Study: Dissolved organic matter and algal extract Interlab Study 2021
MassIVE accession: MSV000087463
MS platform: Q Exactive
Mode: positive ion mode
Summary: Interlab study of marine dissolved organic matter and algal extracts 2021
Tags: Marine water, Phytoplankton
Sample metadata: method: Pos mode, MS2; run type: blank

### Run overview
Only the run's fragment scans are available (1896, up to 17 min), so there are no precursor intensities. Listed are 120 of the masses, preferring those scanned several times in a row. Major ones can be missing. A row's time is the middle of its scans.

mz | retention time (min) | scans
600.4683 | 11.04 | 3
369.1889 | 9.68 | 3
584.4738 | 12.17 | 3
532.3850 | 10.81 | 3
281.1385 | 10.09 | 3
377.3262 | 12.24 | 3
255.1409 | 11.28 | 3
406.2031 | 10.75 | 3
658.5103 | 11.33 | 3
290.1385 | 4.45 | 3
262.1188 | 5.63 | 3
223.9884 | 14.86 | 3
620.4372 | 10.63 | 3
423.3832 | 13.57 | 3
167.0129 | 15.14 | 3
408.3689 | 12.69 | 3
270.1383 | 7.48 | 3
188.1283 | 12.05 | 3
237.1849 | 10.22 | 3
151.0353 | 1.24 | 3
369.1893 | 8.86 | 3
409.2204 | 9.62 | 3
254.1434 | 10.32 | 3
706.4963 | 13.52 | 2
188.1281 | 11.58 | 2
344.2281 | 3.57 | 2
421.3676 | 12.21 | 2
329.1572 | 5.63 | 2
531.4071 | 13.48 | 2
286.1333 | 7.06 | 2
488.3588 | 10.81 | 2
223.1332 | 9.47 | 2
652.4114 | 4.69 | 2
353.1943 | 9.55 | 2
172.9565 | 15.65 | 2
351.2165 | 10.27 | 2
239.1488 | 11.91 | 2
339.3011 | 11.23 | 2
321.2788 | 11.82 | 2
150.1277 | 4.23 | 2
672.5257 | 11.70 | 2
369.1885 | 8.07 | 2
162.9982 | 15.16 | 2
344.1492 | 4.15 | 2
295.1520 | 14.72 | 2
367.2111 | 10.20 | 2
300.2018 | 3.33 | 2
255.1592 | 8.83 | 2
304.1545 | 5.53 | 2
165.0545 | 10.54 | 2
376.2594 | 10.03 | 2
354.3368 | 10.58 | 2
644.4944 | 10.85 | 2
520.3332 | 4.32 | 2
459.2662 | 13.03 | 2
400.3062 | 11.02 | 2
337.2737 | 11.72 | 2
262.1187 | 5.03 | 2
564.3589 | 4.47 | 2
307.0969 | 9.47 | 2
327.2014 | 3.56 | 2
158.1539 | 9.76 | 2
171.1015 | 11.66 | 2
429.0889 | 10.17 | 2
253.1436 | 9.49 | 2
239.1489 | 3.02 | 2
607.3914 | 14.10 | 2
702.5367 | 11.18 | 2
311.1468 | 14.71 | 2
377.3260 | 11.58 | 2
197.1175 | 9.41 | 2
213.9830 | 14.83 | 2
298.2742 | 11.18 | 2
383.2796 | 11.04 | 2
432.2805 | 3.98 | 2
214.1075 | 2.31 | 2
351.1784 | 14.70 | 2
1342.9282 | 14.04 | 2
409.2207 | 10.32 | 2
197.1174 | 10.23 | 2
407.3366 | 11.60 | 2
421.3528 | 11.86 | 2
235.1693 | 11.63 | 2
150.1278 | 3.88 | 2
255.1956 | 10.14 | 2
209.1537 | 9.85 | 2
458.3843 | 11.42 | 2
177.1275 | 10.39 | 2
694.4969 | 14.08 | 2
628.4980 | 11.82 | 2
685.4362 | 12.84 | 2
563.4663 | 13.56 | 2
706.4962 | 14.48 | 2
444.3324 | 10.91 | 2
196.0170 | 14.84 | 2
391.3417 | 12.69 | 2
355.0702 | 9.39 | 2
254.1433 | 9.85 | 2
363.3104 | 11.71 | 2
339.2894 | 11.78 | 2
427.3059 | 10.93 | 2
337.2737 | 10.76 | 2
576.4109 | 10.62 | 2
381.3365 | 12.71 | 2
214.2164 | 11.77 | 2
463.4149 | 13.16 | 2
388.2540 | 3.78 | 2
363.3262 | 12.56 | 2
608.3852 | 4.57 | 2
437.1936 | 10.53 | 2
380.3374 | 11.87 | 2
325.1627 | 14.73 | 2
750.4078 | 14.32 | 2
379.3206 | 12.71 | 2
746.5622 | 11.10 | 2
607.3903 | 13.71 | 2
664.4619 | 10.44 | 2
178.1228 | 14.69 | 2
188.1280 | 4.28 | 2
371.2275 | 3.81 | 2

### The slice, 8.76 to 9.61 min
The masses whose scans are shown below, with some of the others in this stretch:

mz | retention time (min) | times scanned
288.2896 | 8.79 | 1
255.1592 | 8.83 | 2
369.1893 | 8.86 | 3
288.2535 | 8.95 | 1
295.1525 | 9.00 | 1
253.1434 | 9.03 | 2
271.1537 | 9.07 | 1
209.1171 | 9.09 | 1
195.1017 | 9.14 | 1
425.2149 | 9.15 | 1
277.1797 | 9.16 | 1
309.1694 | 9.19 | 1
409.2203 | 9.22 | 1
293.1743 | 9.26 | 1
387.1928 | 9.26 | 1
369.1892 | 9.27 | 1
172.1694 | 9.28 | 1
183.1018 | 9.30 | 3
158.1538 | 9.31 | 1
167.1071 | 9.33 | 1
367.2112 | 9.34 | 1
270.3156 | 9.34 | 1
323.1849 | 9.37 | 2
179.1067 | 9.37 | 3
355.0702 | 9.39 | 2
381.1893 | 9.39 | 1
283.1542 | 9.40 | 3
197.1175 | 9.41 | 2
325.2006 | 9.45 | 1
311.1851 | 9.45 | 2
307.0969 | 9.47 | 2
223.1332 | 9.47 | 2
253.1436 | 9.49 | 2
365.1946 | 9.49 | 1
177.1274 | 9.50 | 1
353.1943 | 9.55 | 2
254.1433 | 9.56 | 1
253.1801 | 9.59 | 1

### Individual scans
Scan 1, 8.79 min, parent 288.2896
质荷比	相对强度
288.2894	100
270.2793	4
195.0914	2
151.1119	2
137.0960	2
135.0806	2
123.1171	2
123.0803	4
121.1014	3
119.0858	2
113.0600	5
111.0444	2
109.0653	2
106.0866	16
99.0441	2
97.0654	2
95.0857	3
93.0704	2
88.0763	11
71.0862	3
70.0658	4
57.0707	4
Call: Ion formula probably C17H38NO2+.
Assigned peaks:
  m/z 57.0707 C4H9+
  m/z 70.0658 C4H8N+
  m/z 71.0862 C5H11+
  m/z 88.0763 C4H10NO+
  m/z 93.0704 C7H9+
  m/z 95.0857 C7H11+
  m/z 97.0654 C6H9O+
  m/z 106.0866 C4H12NO2+
  m/z 270.2793 C17H36NO+ (loss of H2O)
  m/z 288.2894 precursor

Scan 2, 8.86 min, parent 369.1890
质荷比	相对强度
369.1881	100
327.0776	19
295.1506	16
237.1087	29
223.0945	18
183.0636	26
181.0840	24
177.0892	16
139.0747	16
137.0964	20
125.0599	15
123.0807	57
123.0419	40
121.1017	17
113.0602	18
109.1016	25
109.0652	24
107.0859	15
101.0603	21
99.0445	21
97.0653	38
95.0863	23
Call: Formula: undetermined. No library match.

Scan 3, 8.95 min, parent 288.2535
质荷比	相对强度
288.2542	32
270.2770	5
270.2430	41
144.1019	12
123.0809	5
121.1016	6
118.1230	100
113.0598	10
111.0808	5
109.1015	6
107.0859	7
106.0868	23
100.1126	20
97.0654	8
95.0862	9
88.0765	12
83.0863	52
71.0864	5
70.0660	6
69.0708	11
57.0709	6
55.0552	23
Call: C16H34NO3+; most likely C16H33NO3 as [M+H]+. No structure assigned.
Assigned peaks:
  m/z 55.0552 C4H7+
  m/z 57.0709 C4H9+
  m/z 69.0708 C5H9+
  m/z 70.0660 C4H8N+
  m/z 71.0864 C5H11+
  m/z 83.0863 C6H11+
  m/z 88.0765 C4H10NO+
  m/z 95.0862 C7H11+
  m/z 97.0654 C6H9O+
  m/z 100.1126 C6H14N+
  m/z 106.0868 C4H12NO2+
  m/z 107.0859 C8H11+
  m/z 109.1015 C8H13+
  m/z 111.0808 C7H11O+
  m/z 113.0598 C6H9O2+
  m/z 118.1230 C6H16NO+
  m/z 144.1019 C7H14NO2+
  m/z 270.2430 C16H32NO2+ (loss of H2O)
  m/z 288.2542 precursor

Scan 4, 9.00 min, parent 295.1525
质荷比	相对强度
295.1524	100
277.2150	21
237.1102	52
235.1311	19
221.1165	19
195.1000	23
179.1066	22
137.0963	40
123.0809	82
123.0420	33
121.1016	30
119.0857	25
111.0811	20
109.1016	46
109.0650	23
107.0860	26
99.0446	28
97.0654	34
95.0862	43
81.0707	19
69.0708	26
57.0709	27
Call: C14H24NaO5+; most likely C14H24O5 as [M+Na]+. No structure assigned.
Assigned peaks:
  m/z 57.0709 C4H9+
  m/z 69.0708 C5H9+
  m/z 81.0707 C6H9+
  m/z 95.0862 C7H11+
  m/z 97.0654 C6H9O+
  m/z 99.0446 C5H7O2+
  m/z 107.0860 C8H11+
  m/z 109.0650 C7H9O+
  m/z 109.1016 C8H13+
  m/z 111.0811 C7H11O+
  m/z 119.0857 C9H11+
  m/z 123.0420 C5H8NaO2+
  m/z 195.1000 C9H16NaO3+
  m/z 235.1311 C12H20NaO3+ (loss of C2H4O2)
  m/z 237.1102 C11H18NaO4+ (loss of C3H6O)
  m/z 295.1524 precursor

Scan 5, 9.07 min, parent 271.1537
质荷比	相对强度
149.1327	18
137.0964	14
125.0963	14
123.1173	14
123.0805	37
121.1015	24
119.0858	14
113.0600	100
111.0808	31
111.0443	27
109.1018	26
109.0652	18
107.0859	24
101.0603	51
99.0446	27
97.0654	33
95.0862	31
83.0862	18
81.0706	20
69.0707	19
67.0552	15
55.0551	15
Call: C14H23O5+; most likely C14H22O5 as [M+H]+. No structure assigned.
Assigned peaks:
  m/z 55.0551 C4H7+
  m/z 67.0552 C5H7+
  m/z 69.0707 C5H9+
  m/z 81.0706 C6H9+
  m/z 83.0862 C6H11+
  m/z 95.0862 C7H11+
  m/z 97.0654 C6H9O+
  m/z 99.0446 C5H7O2+
  m/z 101.0603 C5H9O2+
  m/z 107.0859 C8H11+
  m/z 109.0652 C7H9O+
  m/z 109.1018 C8H13+
  m/z 111.0443 C6H7O2+
  m/z 111.0808 C7H11O+
  m/z 113.0600 C6H9O2+
  m/z 119.0858 C9H11+
  m/z 149.1327 C11H17+

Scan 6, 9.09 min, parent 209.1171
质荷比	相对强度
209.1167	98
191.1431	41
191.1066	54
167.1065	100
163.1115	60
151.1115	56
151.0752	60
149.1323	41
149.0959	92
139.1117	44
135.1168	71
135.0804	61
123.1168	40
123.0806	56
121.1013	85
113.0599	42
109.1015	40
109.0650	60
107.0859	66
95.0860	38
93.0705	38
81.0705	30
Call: Ion formula C12H17O3+; adduct and structure open.
Assigned peaks:
  m/z 81.0705 C6H9+
  m/z 93.0705 C7H9+
  m/z 95.0860 C7H11+
  m/z 107.0859 C8H11+
  m/z 109.0650 C7H9O+
  m/z 109.1015 C8H13+
  m/z 113.0599 C6H9O2+ (loss of C6H8O)
  m/z 135.0804 C9H11O+ (loss of C3H6O2)
  m/z 139.1117 C9H15O+ (loss of C3H2O2)
  m/z 149.0959 C10H13O+ (loss of C2H4O2)
  m/z 151.0752 C9H11O2+ (loss of C3H6O)
  m/z 151.1115 C10H15O+ (loss of C2H2O2)
  m/z 163.1115 C11H15O+ (loss of CH2O2)
  m/z 167.1065 C10H15O2+ (loss of C2H2O)
  m/z 191.1066 C12H15O2+ (loss of H2O)
  m/z 209.1167 precursor

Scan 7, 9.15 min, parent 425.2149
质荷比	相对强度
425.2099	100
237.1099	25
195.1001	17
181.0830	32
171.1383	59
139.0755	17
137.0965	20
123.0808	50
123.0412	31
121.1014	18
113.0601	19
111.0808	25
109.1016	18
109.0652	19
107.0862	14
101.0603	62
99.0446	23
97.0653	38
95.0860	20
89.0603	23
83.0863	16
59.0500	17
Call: Low-mass fragments fit 89.0603 C4H9O2+, 83.0863 C6H11+, 59.0500 C3H7O+. Possible markers: 89.0603 (polyethylene glycol unit). Candidate ion formulas, none certain: C17H33N2O10+ 0.10. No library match.

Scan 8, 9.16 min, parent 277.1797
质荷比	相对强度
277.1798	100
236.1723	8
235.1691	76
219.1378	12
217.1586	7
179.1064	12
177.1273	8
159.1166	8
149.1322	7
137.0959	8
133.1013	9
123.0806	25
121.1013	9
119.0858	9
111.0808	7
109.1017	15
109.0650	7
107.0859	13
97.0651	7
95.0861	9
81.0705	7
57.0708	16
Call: Ion formula probably C17H25O3+.
Assigned peaks:
  m/z 57.0708 C4H9+
  m/z 81.0705 C6H9+
  m/z 95.0861 C7H11+
  m/z 97.0651 C6H9O+
  m/z 107.0859 C8H11+
  m/z 109.0650 C7H9O+
  m/z 109.1017 C8H13+
  m/z 111.0808 C7H11O+
  m/z 119.0858 C9H11+
  m/z 133.1013 C10H13+
  m/z 149.1322 C11H17+
  m/z 159.1166 C12H15+
  m/z 177.1273 C12H17O+
  m/z 179.1064 C11H15O2+ (loss of C6H10O)
  m/z 217.1586 C15H21O+ (loss of C2H4O2)
  m/z 219.1378 C14H19O2+ (loss of C3H6O)
  m/z 235.1691 C15H23O2+ (loss of C2H2O)
  m/z 277.1798 precursor

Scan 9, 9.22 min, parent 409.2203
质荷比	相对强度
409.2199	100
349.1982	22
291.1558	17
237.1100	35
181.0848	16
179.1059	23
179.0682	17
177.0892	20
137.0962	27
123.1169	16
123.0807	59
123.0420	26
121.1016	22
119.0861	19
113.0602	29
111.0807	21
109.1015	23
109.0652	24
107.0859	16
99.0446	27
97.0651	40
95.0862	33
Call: Ion formula probably C20H34NaO7+.
Assigned peaks:
  m/z 95.0862 C7H11+
  m/z 97.0651 C6H9O+
  m/z 99.0446 C5H7O2+
  m/z 107.0859 C8H11+
  m/z 109.0652 C7H9O+
  m/z 109.1015 C8H13+
  m/z 111.0807 C7H11O+
  m/z 113.0602 C6H9O2+
  m/z 119.0861 C9H11+
  m/z 123.0420 C5H8NaO2+
  m/z 177.0892 C9H14NaO2+
  m/z 179.0682 C8H12NaO3+
  m/z 237.1100 C11H18NaO4+
  m/z 291.1558 C15H24NaO4+
  m/z 349.1982 C18H30NaO5+ (loss of C2H4O2)
  m/z 409.2199 precursor

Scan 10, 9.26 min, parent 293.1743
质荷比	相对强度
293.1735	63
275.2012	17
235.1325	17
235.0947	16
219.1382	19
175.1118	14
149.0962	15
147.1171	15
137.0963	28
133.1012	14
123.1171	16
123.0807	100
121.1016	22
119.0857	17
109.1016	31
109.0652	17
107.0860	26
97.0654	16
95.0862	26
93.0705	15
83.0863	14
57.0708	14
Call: C17H25O4+; most likely C17H24O4 as [M+H]+. No structure assigned.
Assigned peaks:
  m/z 57.0708 C4H9+
  m/z 83.0863 C6H11+
  m/z 93.0705 C7H9+
  m/z 95.0862 C7H11+
  m/z 97.0654 C6H9O+
  m/z 107.0860 C8H11+
  m/z 109.0652 C7H9O+
  m/z 109.1016 C8H13+
  m/z 119.0857 C9H11+
  m/z 133.1012 C10H13+
  m/z 147.1171 C11H15+
  m/z 149.0962 C10H13O+
  m/z 175.1118 C12H15O+
  m/z 219.1382 C14H19O2+ (loss of C3H6O2)
  m/z 235.0947 C13H15O4+ (loss of C4H10)
  m/z 235.1325 C14H19O3+ (loss of C3H6O)
  m/z 293.1735 precursor
Ranked candidates for C17H24O4 [M+H]+:
  Trichodermin, CC(=O)OC1CC2OC3C=C(C)CCC3(C)C1(C)C21CO1, p=0.05
  CC(=O)OC1CC(C)(C)C2CC=C(C=O)C(C=O)C2(C)C1, p=0.05
  not listed, p=0.90

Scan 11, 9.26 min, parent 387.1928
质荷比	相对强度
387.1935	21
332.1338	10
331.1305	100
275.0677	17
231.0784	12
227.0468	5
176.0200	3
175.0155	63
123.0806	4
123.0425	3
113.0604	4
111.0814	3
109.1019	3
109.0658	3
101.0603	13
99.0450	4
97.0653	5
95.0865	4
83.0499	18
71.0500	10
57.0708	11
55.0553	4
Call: Ion formula probably C21H27N2O5+.
Assigned peaks:
  m/z 57.0708 C4H9+
  m/z 71.0500 C4H7O+
  m/z 83.0499 C5H7O+
  m/z 97.0653 C6H9O+
  m/z 101.0603 C5H9O2+
  m/z 227.0468 C12H7N2O3+
  m/z 231.0784 C12H11N2O3+
  m/z 275.0677 C13H11N2O5+
  m/z 331.1305 C17H19N2O5+ (loss of C4H8)
  m/z 387.1935 precursor

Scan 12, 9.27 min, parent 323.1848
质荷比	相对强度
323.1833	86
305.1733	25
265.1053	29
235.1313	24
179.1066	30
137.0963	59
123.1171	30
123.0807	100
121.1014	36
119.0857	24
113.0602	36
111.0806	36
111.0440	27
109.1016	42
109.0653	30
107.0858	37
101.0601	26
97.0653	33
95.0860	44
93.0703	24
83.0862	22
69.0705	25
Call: Ion formula C18H27O5+; adduct and structure open. This ion alone may not settle the call.
Assigned peaks:
  m/z 69.0705 C5H9+
  m/z 83.0862 C6H11+
  m/z 93.0703 C7H9+
  m/z 95.0860 C7H11+
  m/z 97.0653 C6H9O+
  m/z 101.0601 C5H9O2+
  m/z 107.0858 C8H11+
  m/z 109.0653 C7H9O+
  m/z 109.1016 C8H13+
  m/z 111.0440 C6H7O2+
  m/z 111.0806 C7H11O+
  m/z 113.0602 C6H9O2+
  m/z 119.0857 C9H11+
  m/z 179.1066 C11H15O2+
  m/z 235.1313 C14H19O3+ (loss of C4H8O2)
  m/z 265.1053 C14H17O5+ (loss of C4H10)
  m/z 305.1733 C18H25O4+ (loss of H2O)
  m/z 323.1833 precursor

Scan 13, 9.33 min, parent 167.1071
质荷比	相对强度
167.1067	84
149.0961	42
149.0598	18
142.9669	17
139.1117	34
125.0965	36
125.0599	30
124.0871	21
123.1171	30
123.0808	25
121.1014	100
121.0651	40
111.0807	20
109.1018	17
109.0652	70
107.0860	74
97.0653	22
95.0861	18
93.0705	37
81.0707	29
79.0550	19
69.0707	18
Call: Ion formula C10H15O2+; adduct and structure open.
Assigned peaks:
  m/z 69.0707 C5H9+ (loss of C5H6O2)
  m/z 79.0550 C6H7+ (loss of C4H8O2)
  m/z 81.0707 C6H9+ (loss of C4H6O2)
  m/z 93.0705 C7H9+ (loss of C3H6O2)
  m/z 95.0861 C7H11+ (loss of C3H4O2)
  m/z 97.0653 C6H9O+ (loss of C4H6O)
  m/z 107.0860 C8H11+ (loss of C2H4O2)
  m/z 109.0652 C7H9O+ (loss of C3H6O)
  m/z 109.1018 C8H13+ (loss of C2H2O2)
  m/z 111.0807 C7H11O+ (loss of C3H4O)
  m/z 121.0651 C8H9O+ (loss of C2H6O)
  m/z 125.0599 C7H9O2+ (loss of C3H6)
  m/z 139.1117 C9H15O+ (loss of CO)
  m/z 149.0961 C10H13O+ (loss of H2O)
  m/z 167.1067 precursor

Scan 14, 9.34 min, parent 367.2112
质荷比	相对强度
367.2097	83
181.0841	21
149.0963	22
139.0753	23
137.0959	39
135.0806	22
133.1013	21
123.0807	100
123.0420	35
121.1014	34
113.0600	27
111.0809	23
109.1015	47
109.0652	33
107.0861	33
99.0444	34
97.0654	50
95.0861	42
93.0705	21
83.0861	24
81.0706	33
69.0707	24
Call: Ion formula probably C20H31O6+.
Assigned peaks:
  m/z 69.0707 C5H9+
  m/z 81.0706 C6H9+
  m/z 83.0861 C6H11+
  m/z 93.0705 C7H9+
  m/z 95.0861 C7H11+
  m/z 97.0654 C6H9O+
  m/z 99.0444 C5H7O2+
  m/z 107.0861 C8H11+
  m/z 109.0652 C7H9O+
  m/z 109.1015 C8H13+
  m/z 111.0809 C7H11O+
  m/z 113.0600 C6H9O2+
  m/z 133.1013 C10H13+
  m/z 135.0806 C9H11O+
  m/z 139.0753 C8H11O2+
  m/z 149.0963 C10H13O+
  m/z 367.2097 precursor

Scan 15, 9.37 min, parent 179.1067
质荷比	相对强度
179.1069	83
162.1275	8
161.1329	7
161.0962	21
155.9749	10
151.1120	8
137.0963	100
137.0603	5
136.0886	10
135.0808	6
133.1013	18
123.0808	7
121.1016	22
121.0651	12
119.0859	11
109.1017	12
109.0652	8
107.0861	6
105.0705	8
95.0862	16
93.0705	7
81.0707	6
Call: Ion formula C11H15O2+; adduct and structure open. Class: Organooxygen compounds.
Assigned peaks:
  m/z 81.0707 C6H9+ (loss of C5H6O2)
  m/z 93.0705 C7H9+ (loss of C4H6O2)
  m/z 95.0862 C7H11+ (loss of C4H4O2)
  m/z 105.0705 C8H9+ (loss of C3H6O2)
  m/z 107.0861 C8H11+ (loss of C3H4O2)
  m/z 109.0652 C7H9O+ (loss of C4H6O)
  m/z 109.1017 C8H13+ (loss of C3H2O2)
  m/z 119.0859 C9H11+ (loss of C2H4O2)
  m/z 121.0651 C8H9O+ (loss of C3H6O)
  m/z 133.1013 C10H13+ (loss of CH2O2)
  m/z 135.0808 C9H11O+ (loss of C2H4O)
  m/z 137.0603 C8H9O2+ (loss of C3H6)
  m/z 151.1120 C10H15O+ (loss of CO)
  m/z 161.0962 C11H13O+ (loss of H2O)
  m/z 179.1069 precursor

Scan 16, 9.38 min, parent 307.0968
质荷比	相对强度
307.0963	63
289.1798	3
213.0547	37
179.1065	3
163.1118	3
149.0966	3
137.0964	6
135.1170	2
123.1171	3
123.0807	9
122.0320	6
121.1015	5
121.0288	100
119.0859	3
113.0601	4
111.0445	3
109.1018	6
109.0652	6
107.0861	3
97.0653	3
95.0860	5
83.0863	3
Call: C19H15O4+; most likely C19H14O4 as [M+H]+. No structure assigned. Class: Benzene and substituted derivatives.
Assigned peaks:
  m/z 109.0652 C7H9O+
  m/z 121.0288 C7H5O2+
  m/z 213.0547 C13H9O3+ (loss of C6H6O)
  m/z 307.0963 precursor
Ranked candidates for C19H14O4 [M+H]+:
  O=C(c1ccc(O)cc1)c1ccc(O)cc1-c1ccc(O)cc1, p=0.11
  [4-(4-hydroxyphenoxy)phenyl]-(4-hydroxyphenyl)methanone, O=C(c1ccc(O)cc1)c1ccc(Oc2ccc(O)cc2)cc1, p=0.04
  O=C(c1ccc(O)cc1)c1ccc(O)c(-c2ccc(O)cc2)c1, p=0.03
  not listed, p=0.82

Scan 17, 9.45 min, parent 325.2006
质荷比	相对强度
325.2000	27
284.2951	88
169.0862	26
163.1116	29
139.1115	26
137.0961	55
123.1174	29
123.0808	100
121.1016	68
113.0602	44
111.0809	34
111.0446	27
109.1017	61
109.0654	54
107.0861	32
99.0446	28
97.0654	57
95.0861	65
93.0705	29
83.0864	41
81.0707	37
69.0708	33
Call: Low-mass fragments fit 83.0864 C6H11+, 81.0707 C6H9+, 69.0708 C5H9+. Formula: undetermined. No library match.

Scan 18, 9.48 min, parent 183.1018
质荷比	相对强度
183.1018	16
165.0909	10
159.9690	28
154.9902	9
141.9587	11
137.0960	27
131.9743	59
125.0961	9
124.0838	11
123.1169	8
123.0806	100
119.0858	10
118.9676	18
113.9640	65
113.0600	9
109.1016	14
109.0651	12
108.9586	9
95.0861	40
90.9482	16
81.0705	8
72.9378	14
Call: C10H15O3+; most likely C10H14O3 as [M+H]+. No structure assigned.

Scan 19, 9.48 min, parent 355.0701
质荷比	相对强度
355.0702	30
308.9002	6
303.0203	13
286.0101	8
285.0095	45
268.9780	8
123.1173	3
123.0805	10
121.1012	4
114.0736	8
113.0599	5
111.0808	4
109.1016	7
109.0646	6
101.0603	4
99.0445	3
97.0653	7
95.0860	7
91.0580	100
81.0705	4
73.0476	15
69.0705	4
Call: Likely siloxane background ion.

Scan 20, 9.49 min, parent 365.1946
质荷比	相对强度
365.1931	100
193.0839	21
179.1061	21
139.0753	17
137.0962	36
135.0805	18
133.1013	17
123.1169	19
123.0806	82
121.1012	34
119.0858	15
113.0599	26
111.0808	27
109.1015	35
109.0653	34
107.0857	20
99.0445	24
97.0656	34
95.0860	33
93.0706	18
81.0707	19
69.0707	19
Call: Ion formula probably C20H29O6+. This ion alone may not settle the call.
Assigned peaks:
  m/z 69.0707 C5H9+
  m/z 81.0707 C6H9+
  m/z 93.0706 C7H9+
  m/z 95.0860 C7H11+
  m/z 97.0656 C6H9O+
  m/z 99.0445 C5H7O2+
  m/z 107.0857 C8H11+
  m/z 109.0653 C7H9O+
  m/z 109.1015 C8H13+
  m/z 111.0808 C7H11O+
  m/z 113.0599 C6H9O2+
  m/z 119.0858 C9H11+
  m/z 133.1013 C10H13+
  m/z 135.0805 C9H11O+
  m/z 139.0753 C8H11O2+
  m/z 179.1061 C11H15O2+
  m/z 365.1931 precursor

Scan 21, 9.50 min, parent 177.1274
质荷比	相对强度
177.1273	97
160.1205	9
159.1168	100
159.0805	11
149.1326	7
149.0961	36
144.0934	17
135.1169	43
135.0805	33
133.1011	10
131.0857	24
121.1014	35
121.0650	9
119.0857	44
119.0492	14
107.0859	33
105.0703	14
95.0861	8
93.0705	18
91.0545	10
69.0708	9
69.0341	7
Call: Ion formula C12H17O+; adduct and structure open.
Assigned peaks:
  m/z 69.0341 C4H5O+
  m/z 69.0708 C5H9+
  m/z 91.0545 C7H7+ (loss of C5H10O)
  m/z 93.0705 C7H9+ (loss of C5H8O)
  m/z 95.0861 C7H11+ (loss of C5H6O)
  m/z 105.0703 C8H9+ (loss of C4H8O)
  m/z 107.0859 C8H11+ (loss of C4H6O)
  m/z 119.0492 C8H7O+ (loss of C4H10)
  m/z 119.0857 C9H11+ (loss of C3H6O)
  m/z 121.0650 C8H9O+ (loss of C4H8)
  m/z 131.0857 C10H11+ (loss of C2H6O)
  m/z 133.1011 C10H13+ (loss of C2H4O)
  m/z 135.0805 C9H11O+ (loss of C3H6)
  m/z 149.0961 C10H13O+ (loss of C2H4)
  m/z 149.1326 C11H17+ (loss of CO)
  m/z 159.1168 C12H15+ (loss of H2O)
  m/z 177.1273 precursor

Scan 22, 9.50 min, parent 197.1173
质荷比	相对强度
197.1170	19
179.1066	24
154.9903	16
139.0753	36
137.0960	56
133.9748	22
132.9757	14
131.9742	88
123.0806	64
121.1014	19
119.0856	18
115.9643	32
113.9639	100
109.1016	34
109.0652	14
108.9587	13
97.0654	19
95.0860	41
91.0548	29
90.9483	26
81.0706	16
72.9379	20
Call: Ion formula C11H17O3+; adduct and structure open.
Assigned peaks:
  m/z 81.0706 C6H9+
  m/z 91.0548 C7H7+
  m/z 95.0860 C7H11+
  m/z 97.0654 C6H9O+
  m/z 109.0652 C7H9O+ (loss of C4H8O2)
  m/z 109.1016 C8H13+ (loss of C3H4O3)
  m/z 119.0856 C9H11+ (loss of C2H6O3)
  m/z 139.0753 C8H11O2+ (loss of C3H6O)
  m/z 179.1066 C11H15O2+ (loss of H2O)
  m/z 197.1170 precursor

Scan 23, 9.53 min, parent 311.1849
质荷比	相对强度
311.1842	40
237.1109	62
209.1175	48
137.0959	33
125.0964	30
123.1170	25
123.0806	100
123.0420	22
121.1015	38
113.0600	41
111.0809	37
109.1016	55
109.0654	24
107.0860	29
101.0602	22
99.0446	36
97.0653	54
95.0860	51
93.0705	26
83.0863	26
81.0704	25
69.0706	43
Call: Ion formula C17H27O5+; adduct and structure open. This ion alone may not settle the call.
Assigned peaks:
  m/z 69.0706 C5H9+
  m/z 81.0704 C6H9+
  m/z 83.0863 C6H11+
  m/z 93.0705 C7H9+
  m/z 95.0860 C7H11+
  m/z 97.0653 C6H9O+
  m/z 99.0446 C5H7O2+
  m/z 101.0602 C5H9O2+
  m/z 107.0860 C8H11+
  m/z 109.0654 C7H9O+
  m/z 109.1016 C8H13+
  m/z 111.0809 C7H11O+
  m/z 113.0600 C6H9O2+
  m/z 209.1175 C12H17O3+
  m/z 237.1109 C13H17O4+ (loss of C4H10O)
  m/z 311.1842 precursor

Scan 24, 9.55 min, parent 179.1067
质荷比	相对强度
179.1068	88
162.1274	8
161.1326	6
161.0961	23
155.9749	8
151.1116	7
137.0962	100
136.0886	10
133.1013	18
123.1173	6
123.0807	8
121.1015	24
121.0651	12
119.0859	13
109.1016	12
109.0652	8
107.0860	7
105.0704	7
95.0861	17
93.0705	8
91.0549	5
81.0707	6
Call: C11H15O2+; most likely C11H14O2 as [M+H]+. No structure assigned. Class: Organooxygen compounds.
Assigned peaks:
  m/z 81.0707 C6H9+ (loss of C5H6O2)
  m/z 91.0549 C7H7+ (loss of C4H8O2)
  m/z 93.0705 C7H9+ (loss of C4H6O2)
  m/z 95.0861 C7H11+ (loss of C4H4O2)
  m/z 105.0704 C8H9+ (loss of C3H6O2)
  m/z 107.0860 C8H11+ (loss of C3H4O2)
  m/z 109.0652 C7H9O+ (loss of C4H6O)
  m/z 109.1016 C8H13+ (loss of C3H2O2)
  m/z 119.0859 C9H11+ (loss of C2H4O2)
  m/z 121.0651 C8H9O+ (loss of C3H6O)
  m/z 133.1013 C10H13+ (loss of CH2O2)
  m/z 151.1116 C10H15O+ (loss of CO)
  m/z 161.0961 C11H13O+ (loss of H2O)
  m/z 179.1068 precursor
Ranked candidates for C11H14O2 [M+H]+:
  3-acetyl-2,4,4-trimethylcyclohexa-2,5-dien-1-one, CC(=O)C1=C(C)C(=O)C=CC1(C)C, p=0.16
  2,6-dimethyl-6-(2-oxopropyl)cyclohexa-2,4-dien-1-one, CC(=O)CC1(C)C=CC=C(C)C1=O, p=0.10
  5-acetyl-4,6,6-trimethylcyclohexa-2,4-dien-1-one, CC(=O)C1=C(C)C=CC(=O)C1(C)C, p=0.07
  not listed, p=0.67

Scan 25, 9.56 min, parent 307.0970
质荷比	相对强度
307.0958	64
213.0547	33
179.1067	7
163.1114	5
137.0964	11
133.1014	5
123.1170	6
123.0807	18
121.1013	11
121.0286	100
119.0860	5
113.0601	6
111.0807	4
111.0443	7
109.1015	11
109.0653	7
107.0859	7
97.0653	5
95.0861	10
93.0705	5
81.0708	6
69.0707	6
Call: C19H15O4+; most likely C19H14O4 as [M+H]+. No structure assigned. Class: Benzene and substituted derivatives. A better scan would help confirm this.
Assigned peaks:
  m/z 93.0705 C7H9+
  m/z 109.0653 C7H9O+
  m/z 111.0443 C6H7O2+
  m/z 121.0286 C7H5O2+
  m/z 213.0547 C13H9O3+ (loss of C6H6O)
  m/z 307.0958 precursor
Ranked candidates for C19H14O4 [M+H]+:
  O=C(c1ccc(O)cc1)c1ccc(O)cc1-c1ccc(O)cc1, p=0.09
  [4-(4-hydroxyphenoxy)phenyl]-(4-hydroxyphenyl)methanone, O=C(c1ccc(O)cc1)c1ccc(Oc2ccc(O)cc2)cc1, p=0.04
  not listed, p=0.87

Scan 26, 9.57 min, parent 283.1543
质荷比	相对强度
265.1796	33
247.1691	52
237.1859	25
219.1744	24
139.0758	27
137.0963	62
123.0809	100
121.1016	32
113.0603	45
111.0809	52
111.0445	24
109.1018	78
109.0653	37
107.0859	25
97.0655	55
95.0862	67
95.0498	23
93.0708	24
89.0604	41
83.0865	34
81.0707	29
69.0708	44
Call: C15H23O5+; most likely C15H22O5 as [M+H]+. No structure assigned.
Assigned peaks:
  m/z 69.0708 C5H9+
  m/z 81.0707 C6H9+
  m/z 83.0865 C6H11+
  m/z 89.0604 C4H9O2+
  m/z 93.0708 C7H9+
  m/z 95.0498 C6H7O+
  m/z 95.0862 C7H11+
  m/z 97.0655 C6H9O+
  m/z 107.0859 C8H11+
  m/z 109.0653 C7H9O+
  m/z 109.1018 C8H13+
  m/z 111.0445 C6H7O2+
  m/z 111.0809 C7H11O+
  m/z 113.0603 C6H9O2+
  m/z 139.0758 C8H11O2+
Ranked candidates for C15H22O5 [M+H]+:
  artemisinin, CC1CCC2C(C)C(=O)OC3OC4(C)CCC1C32OO4, p=0.29
  CC(C=CC1(O)C2(C)COC1(C)CC(O)C2)=CC(=O)O, p=0.09
  CC1CCC23OOC(C)(O2)C2OC3(C1)C(C)C(=O)C2C, p=0.05
  not listed, p=0.57

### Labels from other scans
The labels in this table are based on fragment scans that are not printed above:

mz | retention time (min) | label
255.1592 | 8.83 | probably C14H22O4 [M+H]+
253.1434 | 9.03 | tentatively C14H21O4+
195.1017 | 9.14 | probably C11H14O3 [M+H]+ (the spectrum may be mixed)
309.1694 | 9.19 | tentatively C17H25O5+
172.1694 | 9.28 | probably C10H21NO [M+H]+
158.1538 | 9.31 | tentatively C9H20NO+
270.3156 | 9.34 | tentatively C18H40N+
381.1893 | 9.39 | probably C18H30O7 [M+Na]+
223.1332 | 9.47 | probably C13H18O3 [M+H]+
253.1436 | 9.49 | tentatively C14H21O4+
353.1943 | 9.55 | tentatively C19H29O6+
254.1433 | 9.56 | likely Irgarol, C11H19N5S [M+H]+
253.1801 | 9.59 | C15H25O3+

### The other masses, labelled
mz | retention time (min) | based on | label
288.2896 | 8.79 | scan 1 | tentatively C17H38NO2+
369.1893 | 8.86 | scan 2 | no label
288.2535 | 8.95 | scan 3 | probably C16H33NO3 [M+H]+
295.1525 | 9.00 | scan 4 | probably C14H24O5 [M+Na]+
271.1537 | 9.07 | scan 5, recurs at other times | probably C14H22O5 [M+H]+ (perhaps background, or a peak's tail)
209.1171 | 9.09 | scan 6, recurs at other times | C12H17O3+ (perhaps background, or a peak's tail)
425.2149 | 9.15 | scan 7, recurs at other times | no label (perhaps background, or a peak's tail)
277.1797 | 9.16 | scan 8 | tentatively C17H25O3+
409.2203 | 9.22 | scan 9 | tentatively C20H34NaO7+
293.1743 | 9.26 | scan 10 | probably C17H24O4 [M+H]+
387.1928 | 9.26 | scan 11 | tentatively C21H27N2O5+
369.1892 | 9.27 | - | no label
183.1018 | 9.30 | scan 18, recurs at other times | probably C10H14O3 [M+H]+ (perhaps background, or a peak's tail)
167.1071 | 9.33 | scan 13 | C10H15O2+
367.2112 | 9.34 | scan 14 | tentatively C20H31O6+
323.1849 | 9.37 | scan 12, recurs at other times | probably C18H27O5+ (perhaps background, or a peak's tail)
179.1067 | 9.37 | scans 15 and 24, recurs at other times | probably C11H14O2 [M+H]+ (perhaps background, or a peak's tail)
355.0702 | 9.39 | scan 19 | probably a siloxane background ion
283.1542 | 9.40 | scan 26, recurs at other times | probably C15H22O5 [M+H]+ (perhaps background, or a peak's tail)
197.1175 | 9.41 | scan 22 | C11H17O3+
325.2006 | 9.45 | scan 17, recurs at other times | no label (perhaps background, or a peak's tail)
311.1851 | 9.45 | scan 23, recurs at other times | probably C17H27O5+ (perhaps background, or a peak's tail)
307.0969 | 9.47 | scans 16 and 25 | probably C19H14O4 [M+H]+
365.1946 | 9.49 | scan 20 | tentatively C20H29O6+
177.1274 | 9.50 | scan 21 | C12H17O+